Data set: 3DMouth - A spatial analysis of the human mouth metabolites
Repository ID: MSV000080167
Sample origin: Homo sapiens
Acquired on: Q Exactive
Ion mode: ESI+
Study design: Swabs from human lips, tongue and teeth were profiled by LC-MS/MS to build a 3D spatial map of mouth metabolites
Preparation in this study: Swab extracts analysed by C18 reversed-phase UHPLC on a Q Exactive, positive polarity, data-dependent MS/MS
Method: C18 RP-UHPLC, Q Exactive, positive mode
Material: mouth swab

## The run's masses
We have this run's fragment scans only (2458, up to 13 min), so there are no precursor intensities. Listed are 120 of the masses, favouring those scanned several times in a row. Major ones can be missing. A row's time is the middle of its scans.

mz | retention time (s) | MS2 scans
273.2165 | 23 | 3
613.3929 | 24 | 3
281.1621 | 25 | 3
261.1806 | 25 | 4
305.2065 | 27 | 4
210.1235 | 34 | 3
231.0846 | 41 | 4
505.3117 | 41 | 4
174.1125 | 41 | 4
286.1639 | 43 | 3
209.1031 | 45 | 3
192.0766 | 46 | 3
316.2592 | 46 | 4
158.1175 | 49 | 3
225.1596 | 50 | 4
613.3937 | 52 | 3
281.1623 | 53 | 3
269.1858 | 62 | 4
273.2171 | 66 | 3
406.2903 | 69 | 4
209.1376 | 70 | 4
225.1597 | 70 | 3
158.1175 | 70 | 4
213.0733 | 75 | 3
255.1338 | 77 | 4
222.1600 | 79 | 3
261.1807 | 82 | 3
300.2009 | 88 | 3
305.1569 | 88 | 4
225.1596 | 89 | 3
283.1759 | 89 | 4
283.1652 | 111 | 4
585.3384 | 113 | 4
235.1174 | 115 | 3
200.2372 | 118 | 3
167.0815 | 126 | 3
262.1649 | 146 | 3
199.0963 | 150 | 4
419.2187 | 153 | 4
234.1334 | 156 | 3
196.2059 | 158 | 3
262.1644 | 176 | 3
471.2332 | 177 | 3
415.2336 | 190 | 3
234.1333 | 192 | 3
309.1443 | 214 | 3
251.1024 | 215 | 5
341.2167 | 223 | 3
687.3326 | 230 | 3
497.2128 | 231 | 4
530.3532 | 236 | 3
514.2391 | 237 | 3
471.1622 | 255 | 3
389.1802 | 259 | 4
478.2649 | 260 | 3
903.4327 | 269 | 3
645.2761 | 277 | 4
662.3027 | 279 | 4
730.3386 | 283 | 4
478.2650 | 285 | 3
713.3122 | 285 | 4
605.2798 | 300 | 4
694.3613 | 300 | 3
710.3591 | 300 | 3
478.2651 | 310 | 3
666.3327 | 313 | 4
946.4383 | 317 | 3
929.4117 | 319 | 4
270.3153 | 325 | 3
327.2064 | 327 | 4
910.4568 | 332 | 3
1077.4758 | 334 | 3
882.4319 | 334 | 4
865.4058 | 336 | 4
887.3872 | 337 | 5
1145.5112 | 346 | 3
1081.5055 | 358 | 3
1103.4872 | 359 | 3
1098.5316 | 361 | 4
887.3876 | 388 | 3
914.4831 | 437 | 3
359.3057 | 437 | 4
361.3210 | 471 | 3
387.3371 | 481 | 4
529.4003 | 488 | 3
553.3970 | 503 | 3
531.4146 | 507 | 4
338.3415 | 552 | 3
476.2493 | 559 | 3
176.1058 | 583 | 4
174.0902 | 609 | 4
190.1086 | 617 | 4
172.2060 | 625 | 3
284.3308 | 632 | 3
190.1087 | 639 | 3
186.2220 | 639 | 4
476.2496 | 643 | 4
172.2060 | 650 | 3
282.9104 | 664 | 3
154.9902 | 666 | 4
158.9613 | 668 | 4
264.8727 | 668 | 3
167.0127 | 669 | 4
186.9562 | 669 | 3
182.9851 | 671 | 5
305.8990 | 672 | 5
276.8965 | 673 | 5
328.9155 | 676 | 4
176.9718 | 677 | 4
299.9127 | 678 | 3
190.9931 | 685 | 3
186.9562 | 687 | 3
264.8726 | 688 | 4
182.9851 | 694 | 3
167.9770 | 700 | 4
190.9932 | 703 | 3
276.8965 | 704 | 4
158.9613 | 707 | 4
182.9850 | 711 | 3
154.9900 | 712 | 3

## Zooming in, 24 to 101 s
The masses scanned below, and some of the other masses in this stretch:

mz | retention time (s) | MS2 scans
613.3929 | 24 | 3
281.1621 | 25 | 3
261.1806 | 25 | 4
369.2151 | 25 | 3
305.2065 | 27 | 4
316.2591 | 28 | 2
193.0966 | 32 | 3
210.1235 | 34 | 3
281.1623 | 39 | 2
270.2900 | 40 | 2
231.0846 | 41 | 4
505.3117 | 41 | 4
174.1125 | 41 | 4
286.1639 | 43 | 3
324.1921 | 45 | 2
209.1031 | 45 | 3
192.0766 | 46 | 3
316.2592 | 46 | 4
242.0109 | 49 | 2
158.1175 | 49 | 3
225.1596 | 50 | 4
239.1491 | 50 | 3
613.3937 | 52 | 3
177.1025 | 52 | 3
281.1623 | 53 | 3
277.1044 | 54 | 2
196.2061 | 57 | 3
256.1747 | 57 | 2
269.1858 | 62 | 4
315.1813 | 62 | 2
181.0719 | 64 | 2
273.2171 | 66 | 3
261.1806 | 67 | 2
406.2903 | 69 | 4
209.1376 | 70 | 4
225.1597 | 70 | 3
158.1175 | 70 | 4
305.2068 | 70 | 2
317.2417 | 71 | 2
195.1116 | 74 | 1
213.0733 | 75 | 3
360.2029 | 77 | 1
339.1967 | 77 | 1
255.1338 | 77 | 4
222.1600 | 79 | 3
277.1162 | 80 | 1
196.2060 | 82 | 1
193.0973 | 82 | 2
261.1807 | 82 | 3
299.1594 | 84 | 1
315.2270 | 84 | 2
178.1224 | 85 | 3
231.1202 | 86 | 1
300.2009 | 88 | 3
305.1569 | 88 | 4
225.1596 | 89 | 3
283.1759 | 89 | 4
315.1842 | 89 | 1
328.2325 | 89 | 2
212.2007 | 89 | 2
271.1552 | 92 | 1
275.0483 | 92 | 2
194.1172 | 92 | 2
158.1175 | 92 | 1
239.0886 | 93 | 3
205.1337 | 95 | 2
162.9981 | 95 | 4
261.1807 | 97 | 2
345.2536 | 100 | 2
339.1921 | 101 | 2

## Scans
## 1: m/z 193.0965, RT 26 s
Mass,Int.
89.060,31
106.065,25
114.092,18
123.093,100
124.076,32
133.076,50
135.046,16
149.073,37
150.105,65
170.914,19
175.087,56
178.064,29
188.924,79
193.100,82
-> C10H13N2O2+; most likely C10H12N2O2 as [M+H]+. No structure assigned. Estimated probability 0.88.
Peaks:
106.065 C7H8N+
123.093 C7H11N2+
124.076 C7H10NO+
133.076 C8H9N2+
135.046 C8H7O2+
149.073 C8H9N2O+
175.087 C10H11N2O+
193.100 C10H13N2O2+ (precursor)

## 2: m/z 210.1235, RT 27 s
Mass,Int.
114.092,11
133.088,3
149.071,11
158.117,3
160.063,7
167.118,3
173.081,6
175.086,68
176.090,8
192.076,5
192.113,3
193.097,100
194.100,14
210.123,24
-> Appears at about the same time as scan 1, and together they fit one molecule, C10H12N2O2, as [M+H]+ there and [M+NH4]+ here. So this ion is probably C10H16N3O2+.
Peaks:
114.092 C6H12NO+
149.071 C8H9N2O+
175.086 C10H11N2O+
193.097 C10H13N2O2+
210.123 C10H16N3O2+ (precursor)

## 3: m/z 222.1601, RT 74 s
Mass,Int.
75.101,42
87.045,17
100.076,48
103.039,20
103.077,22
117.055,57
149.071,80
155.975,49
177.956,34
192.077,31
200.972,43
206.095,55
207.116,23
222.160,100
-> C12H20N3O+; most likely C12H19N3O as [M+H]+. No structure assigned. Some main peaks are unassigned, so the spectrum may be mixed.

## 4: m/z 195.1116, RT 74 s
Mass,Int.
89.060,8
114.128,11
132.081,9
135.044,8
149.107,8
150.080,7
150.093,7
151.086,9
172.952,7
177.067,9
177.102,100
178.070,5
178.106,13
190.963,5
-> Precursor loses H2O to 177.102. Formula candidates: C10H15N2O2+, score 0.82. The first would be C10H14N2O2 as [M+H]+. Under C10H15N2O2+: assigned product ions: 177.102 C10H13N2O+, 151.086 C8H11N2O+, 150.093 C9H12NO+, 149.107 C9H13N2+, 135.044 C8H7O2+, 132.081 C9H10N+. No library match.

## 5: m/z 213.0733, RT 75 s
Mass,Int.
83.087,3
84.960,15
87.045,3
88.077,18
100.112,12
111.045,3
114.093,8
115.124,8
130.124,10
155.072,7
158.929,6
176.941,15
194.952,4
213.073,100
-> Tentative composition C8H14NaO5+. A better scan would help confirm this.

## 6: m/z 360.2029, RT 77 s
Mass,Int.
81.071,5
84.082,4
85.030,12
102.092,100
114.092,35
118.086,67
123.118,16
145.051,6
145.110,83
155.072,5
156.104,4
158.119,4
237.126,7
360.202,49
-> C17H30NO7+; most likely C17H29NO7 as [M+H]+. No structure assigned. A better scan would help confirm this. Estimated probability 0.86.
Ranked candidates for C17H29NO7 [M+H]+:
CC1(C)CC(OC(=O)CC(CC(=O)O)C(=O)O)CC(C)(C)N1CCO (in silico) 11%
other 89%
Peaks:
81.071 C6H9+
85.030 C4H5O2+
102.092 C5H12NO+
114.092 C6H12NO+
118.086 C5H12NO2+
123.118 C9H15+
145.051 C6H9O4+
158.119 C8H16NO2+
360.202 C17H30NO7+ (precursor)

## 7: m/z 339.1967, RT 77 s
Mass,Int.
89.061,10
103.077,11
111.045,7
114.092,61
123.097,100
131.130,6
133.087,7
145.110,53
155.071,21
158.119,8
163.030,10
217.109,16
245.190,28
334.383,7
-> Low-mass fragments fit 131.130 C5H15N4+, 89.061 C4H9O2+. No confident formula. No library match.

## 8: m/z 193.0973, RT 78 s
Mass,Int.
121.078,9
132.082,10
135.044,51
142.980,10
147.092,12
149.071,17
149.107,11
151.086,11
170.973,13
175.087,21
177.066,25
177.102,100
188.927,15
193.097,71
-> Composition C10H13N2O2+; not identified further. Estimated probability 0.97.
Peaks:
121.078 C7H9N2+
132.082 C9H10N+
135.044 C8H7O2+
147.092 C9H11N2+
149.071 C8H9N2O+
149.107 C9H13N2+
151.086 C8H11N2O+
175.087 C10H11N2O+
177.066 C9H9N2O2+
193.097 C10H13N2O2+ (precursor)

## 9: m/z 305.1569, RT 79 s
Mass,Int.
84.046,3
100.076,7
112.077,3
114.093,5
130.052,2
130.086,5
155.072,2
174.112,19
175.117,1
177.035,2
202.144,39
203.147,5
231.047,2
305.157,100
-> Tentative composition C12H26NaO7+. A better scan would help confirm this.

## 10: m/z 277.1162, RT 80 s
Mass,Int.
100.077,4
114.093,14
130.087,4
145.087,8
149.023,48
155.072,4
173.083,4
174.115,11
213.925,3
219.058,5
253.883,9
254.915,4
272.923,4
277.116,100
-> Tentatively Cc1ccc(NC(=O)OCCOCCO)cc1N or a related isomer (C12H18N2O4, [M+Na]+). Estimated probability 0.50. Class: Benzene and substituted derivatives. This ion alone may not settle the call.
Peaks:
100.077 C5H10NO+
114.093 C6H12NO+
130.087 C6H12NO2+
145.087 C7H13O3+
149.023 C8H5O3+
173.083 C8H13O4+
174.115 C8H16NO3+
277.116 C12H18N2NaO4+ (precursor)

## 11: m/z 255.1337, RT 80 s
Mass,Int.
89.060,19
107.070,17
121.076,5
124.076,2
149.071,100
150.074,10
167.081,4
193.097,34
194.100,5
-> Comes out with scan 10, and the two masses fit one molecule, C12H18N2O4, as [M+Na]+ there and [M+H]+ here. Tentatively Cc1ccc(NC(=O)OCCOCCO)cc1N or a related isomer (C12H18N2O4, [M+H]+). Estimated probability 0.51. Class: Benzene and substituted derivatives.
Ranked candidates for C12H18N2O4 [M+H]+:
Cc1ccc(NC(=O)OCCOCCO)cc1N 39%
Cc1ccc(N)cc1NC(=O)OCCOCCO 21%
Cc1c(N)cccc1NC(=O)OCCOCCO 15%
other 25%
Peaks:
89.060 C4H9O2+
107.070 C4H11O3+
121.076 C7H9N2+
149.071 C8H9N2O+
167.081 C8H11N2O2+
193.097 C10H13N2O2+

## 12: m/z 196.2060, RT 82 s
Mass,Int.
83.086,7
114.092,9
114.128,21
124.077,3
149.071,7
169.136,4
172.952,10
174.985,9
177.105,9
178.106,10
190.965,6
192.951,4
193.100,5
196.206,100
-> Tentatively N,N-Dicyclohexylmethylamine, CN(C1CCCCC1)C1CCCCC1 or a related isomer (C13H25N, [M+H]+).

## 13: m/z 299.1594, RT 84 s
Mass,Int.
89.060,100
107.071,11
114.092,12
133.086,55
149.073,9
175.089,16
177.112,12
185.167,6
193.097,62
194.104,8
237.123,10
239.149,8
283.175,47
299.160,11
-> Tentative composition C14H23N2O5+. A better scan would help confirm this. Estimated probability 0.77.
Peaks:
89.060 C4H9O2+
107.071 C4H11O3+
114.092 C6H12NO+
133.086 C6H13O3+
149.073 C8H9N2O+
177.112 C8H17O4+
185.167 C10H21N2O+
193.097 C10H13N2O2+
194.104 C7H16NO5+
237.123 C12H17N2O3+
299.160 C14H23N2O5+ (precursor)

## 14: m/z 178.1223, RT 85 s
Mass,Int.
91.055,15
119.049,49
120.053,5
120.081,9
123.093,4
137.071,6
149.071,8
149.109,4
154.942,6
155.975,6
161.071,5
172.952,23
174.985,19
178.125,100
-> Composition C11H16NO+; not identified further.

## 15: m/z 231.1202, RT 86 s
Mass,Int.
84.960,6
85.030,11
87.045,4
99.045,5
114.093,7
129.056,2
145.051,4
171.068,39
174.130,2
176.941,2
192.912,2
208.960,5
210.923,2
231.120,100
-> Tentative composition C9H20NaO5+. This ion alone may not settle the call.

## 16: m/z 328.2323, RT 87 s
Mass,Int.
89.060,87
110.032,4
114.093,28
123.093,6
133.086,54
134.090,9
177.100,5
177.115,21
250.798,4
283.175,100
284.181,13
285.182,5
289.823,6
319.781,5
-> Tentative composition C14H34NO7+. Estimated probability 0.90.
Peaks:
89.060 C4H9O2+
133.086 C6H13O3+
283.175 C12H27O7+

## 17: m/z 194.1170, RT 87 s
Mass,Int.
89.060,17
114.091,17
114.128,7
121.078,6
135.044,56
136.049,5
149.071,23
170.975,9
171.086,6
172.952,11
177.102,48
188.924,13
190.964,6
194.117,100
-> Composition C11H16NO2+; not identified further.

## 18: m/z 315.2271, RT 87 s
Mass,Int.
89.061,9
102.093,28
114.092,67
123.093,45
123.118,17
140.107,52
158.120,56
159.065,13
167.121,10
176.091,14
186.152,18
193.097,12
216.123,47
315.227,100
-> Possibly a dimer of the ion at 158.120. Low-mass fragments fit 158.120 C8H16NO2+, 123.118 C9H15+, 123.093 C7H11N2+, 89.061 C4H9O2+. Formula candidates: C16H31N2O4+, score 0.47. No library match.

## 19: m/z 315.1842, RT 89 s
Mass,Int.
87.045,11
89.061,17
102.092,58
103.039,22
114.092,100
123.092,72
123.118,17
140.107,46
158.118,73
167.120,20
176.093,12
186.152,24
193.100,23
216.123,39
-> Tentative composition C16H27O6+. This spectrum alone may not be enough to confirm it. Some main peaks are unassigned, so the spectrum may be mixed.

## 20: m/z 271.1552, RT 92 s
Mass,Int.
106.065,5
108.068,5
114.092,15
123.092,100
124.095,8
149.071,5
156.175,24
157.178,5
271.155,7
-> C15H19N4O+; most likely C15H18N4O as [M+H]+. No structure assigned. Estimated probability 0.70.
Ranked candidates for C15H18N4O [M+H]+:
1,3-bis(5-amino-2-methylphenyl)urea, Cc1ccc(N)cc1NC(=O)Nc1cc(N)ccc1C 45%
1,3-bis(3-amino-4-methylphenyl)urea, Cc1ccc(NC(=O)Nc2ccc(C)c(N)c2)cc1N 5%
1,3-bis(3-amino-2-methylphenyl)urea, Cc1c(N)cccc1NC(=O)Nc1cccc(N)c1C 3%
other 47%
Peaks:
106.065 C7H8N+
114.092 C6H12NO+
123.092 C7H11N2+
149.071 C8H9N2O+
271.155 C15H19N4O+ (precursor)

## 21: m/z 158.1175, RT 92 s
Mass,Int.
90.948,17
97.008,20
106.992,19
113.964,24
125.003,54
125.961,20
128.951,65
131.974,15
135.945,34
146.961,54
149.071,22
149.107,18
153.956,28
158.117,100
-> Tentative composition C8H16NO2+. This spectrum alone may not be enough to confirm it. Some main peaks are unassigned, so the spectrum may be mixed.

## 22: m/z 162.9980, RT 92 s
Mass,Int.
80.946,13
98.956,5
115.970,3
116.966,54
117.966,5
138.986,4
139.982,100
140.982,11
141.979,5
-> Likely inorganic or metal-containing ion. Estimated probability 0.80.

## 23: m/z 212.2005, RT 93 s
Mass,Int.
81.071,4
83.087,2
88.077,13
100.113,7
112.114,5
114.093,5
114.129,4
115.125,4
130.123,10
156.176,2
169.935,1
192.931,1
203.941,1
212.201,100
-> C13H26NO+; most likely C13H25NO as [M+H]+. No structure assigned. Estimated probability 0.89.
Ranked candidates for C13H25NO [M+H]+:
N-cyclohexyl-N,4-dimethylpentanamide, CC(C)CCC(=O)N(C)C1CCCCC1 13%
other 87%
Peaks:
81.071 C6H9+
83.087 C6H11+
88.077 C4H10NO+
100.113 C6H14N+
112.114 C7H14N+
114.093 C6H12NO+
114.129 C7H16N+
130.123 C7H16NO+
156.176 C10H22N+
212.201 C13H26NO+ (precursor)

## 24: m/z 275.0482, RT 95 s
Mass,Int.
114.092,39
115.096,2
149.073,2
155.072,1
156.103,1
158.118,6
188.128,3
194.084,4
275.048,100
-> Composition C13H11N2O3S+; not identified further.

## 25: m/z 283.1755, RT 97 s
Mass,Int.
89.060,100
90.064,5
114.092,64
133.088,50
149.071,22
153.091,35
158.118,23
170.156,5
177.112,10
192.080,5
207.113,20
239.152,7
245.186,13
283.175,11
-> [M+H]+ of C12H26O7; best candidate, uncertain: Hexaethylene glycol, OCCOCCOCCOCCOCCOCCO. Estimated probability 0.61.
Ranked candidates for C12H26O7 [M+H]+:
Hexaethylene glycol, OCCOCCOCCOCCOCCOCCO 61%
OCCOCCOCCOCCOCCC(O)CO 3%
other 36%
Peaks:
89.060 C4H9O2+
133.088 C6H13O3+
153.091 C9H13O2+
177.112 C8H17O4+
283.175 C12H27O7+ (precursor)

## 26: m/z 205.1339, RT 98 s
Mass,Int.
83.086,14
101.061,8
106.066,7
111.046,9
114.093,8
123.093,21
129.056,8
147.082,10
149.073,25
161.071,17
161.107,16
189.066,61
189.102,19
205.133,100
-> Tentative composition C12H17N2O+. Estimated probability 0.72.
Peaks:
83.086 C6H11+
106.066 C7H8N+
114.093 C6H12NO+
123.093 C7H11N2+
147.082 C10H11O+
149.073 C8H9N2O+
161.071 C9H9N2O+
161.107 C10H13N2+
189.102 C11H13N2O+
205.133 C12H17N2O+ (precursor)

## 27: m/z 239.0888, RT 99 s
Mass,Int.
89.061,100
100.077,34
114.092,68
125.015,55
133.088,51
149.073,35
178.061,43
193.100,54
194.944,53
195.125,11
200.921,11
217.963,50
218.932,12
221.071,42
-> Low-mass fragments fit 89.061 C4H9O2+. Often a marker: 89.061 (polyethylene glycol unit); isomers are possible. No confident formula. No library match.

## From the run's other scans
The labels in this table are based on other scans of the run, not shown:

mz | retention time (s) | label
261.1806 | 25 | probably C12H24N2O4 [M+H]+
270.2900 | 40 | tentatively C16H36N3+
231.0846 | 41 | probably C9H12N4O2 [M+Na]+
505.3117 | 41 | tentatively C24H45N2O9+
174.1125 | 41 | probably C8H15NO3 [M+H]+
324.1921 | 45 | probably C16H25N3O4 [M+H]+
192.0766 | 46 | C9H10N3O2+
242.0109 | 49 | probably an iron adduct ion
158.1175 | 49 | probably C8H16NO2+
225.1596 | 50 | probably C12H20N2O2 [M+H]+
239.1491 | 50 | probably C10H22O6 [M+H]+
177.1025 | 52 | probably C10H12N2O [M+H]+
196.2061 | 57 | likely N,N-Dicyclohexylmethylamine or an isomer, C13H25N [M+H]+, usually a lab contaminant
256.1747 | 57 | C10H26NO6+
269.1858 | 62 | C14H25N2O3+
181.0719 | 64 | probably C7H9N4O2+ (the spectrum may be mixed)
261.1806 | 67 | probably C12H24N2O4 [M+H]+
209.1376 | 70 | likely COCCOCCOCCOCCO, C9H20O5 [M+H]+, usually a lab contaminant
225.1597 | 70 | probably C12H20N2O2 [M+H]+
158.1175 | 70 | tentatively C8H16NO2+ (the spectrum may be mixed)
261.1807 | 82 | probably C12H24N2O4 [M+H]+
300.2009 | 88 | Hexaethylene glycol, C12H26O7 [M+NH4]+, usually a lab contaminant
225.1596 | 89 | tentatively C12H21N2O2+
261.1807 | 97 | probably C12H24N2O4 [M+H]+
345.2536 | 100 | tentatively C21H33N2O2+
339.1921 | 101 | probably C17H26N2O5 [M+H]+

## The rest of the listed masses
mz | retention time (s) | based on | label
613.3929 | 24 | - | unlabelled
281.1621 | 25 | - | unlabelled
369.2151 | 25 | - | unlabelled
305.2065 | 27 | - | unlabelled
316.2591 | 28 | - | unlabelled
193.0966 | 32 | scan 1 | probably C10H12N2O2 [M+H]+
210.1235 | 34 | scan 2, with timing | probably [M+NH4]+ of the molecule that gives 193.0966 (C10H12N2O2)
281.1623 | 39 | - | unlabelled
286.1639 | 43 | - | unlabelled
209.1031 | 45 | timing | probably [M+H]+ of the molecule that gives 231.0846 (C9H12N4O2)
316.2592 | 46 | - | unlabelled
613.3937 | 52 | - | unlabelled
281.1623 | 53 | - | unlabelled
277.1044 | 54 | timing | probably [M+K]+ of the molecule that gives 239.1491 (C10H22O6)
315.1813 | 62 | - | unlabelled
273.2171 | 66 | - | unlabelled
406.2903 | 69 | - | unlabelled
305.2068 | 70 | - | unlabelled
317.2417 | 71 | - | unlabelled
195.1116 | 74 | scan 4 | unlabelled
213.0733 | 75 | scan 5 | tentatively C8H14NaO5+
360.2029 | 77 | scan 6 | probably C17H29NO7 [M+H]+
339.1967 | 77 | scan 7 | unlabelled
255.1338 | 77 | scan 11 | tentatively Cc1ccc(NC(=O)OCCOCCO)cc1N or an isomer, C12H18N2O4 [M+H]+
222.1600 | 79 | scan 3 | probably C12H19N3O [M+H]+ (the spectrum may be mixed)
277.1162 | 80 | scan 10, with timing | probably [M+Na]+ of the molecule that gives 255.1338 (tentatively Cc1ccc(NC(=O)OCCOCCO)cc1N or an isomer)
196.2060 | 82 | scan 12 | tentatively N,N-Dicyclohexylmethylamine or an isomer, C13H25N [M+H]+, usually a lab contaminant
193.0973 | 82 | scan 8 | C10H13N2O2+
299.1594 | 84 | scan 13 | tentatively C14H23N2O5+
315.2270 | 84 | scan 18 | unlabelled
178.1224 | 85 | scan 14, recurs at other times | probably C11H16NO+ (perhaps background, or a peak's tail)
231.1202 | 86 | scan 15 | tentatively C9H20NaO5+
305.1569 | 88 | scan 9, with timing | probably [M+Na]+ of the molecule that gives 300.2009 (Hexaethylene glycol), usually a lab contaminant
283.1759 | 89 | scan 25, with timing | probably [M+H]+ of the molecule that gives 300.2009 (Hexaethylene glycol), usually a lab contaminant
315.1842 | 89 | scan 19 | tentatively C16H27O6+ (the spectrum may be mixed)
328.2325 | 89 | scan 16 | tentatively C14H34NO7+
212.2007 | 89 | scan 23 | probably C13H25NO [M+H]+
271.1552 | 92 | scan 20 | probably C15H18N4O [M+H]+
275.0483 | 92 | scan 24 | probably C13H11N2O3S+
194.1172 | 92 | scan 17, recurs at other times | probably C11H16NO2+ (perhaps background, or a peak's tail)
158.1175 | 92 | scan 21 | tentatively C8H16NO2+ (the spectrum may be mixed)
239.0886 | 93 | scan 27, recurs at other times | unlabelled (perhaps background, or a peak's tail)
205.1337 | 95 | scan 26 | tentatively C12H17N2O+
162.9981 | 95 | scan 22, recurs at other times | probably an inorganic or metal-containing ion (perhaps background, or a peak's tail)

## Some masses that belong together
- At 32 s, 2 masses probably come from one molecule, C10H12N2O2: 193.0966 [M+H]+ and 210.1235 [M+NH4]+.
- At 41 s, 2 masses probably come from one molecule, C9H12N4O2: 231.0846 [M+Na]+ and 209.1031 [M+H]+.
- At 50 s, 2 masses probably come from one molecule, C10H22O6: 239.1491 [M+H]+ and 277.1044 [M+K]+.
- At 77 s, 2 masses probably come from one molecule, tentatively Cc1ccc(NC(=O)OCCOCCO)cc1N or an isomer (C12H18N2O4): 255.1338 [M+H]+ and 277.1162 [M+Na]+.
- At 88 s, 3 masses probably come from one molecule, Hexaethylene glycol (C12H26O7), usually a lab contaminant: 300.2009 [M+NH4]+, 283.1759 [M+H]+ and 305.1569 [M+Na]+.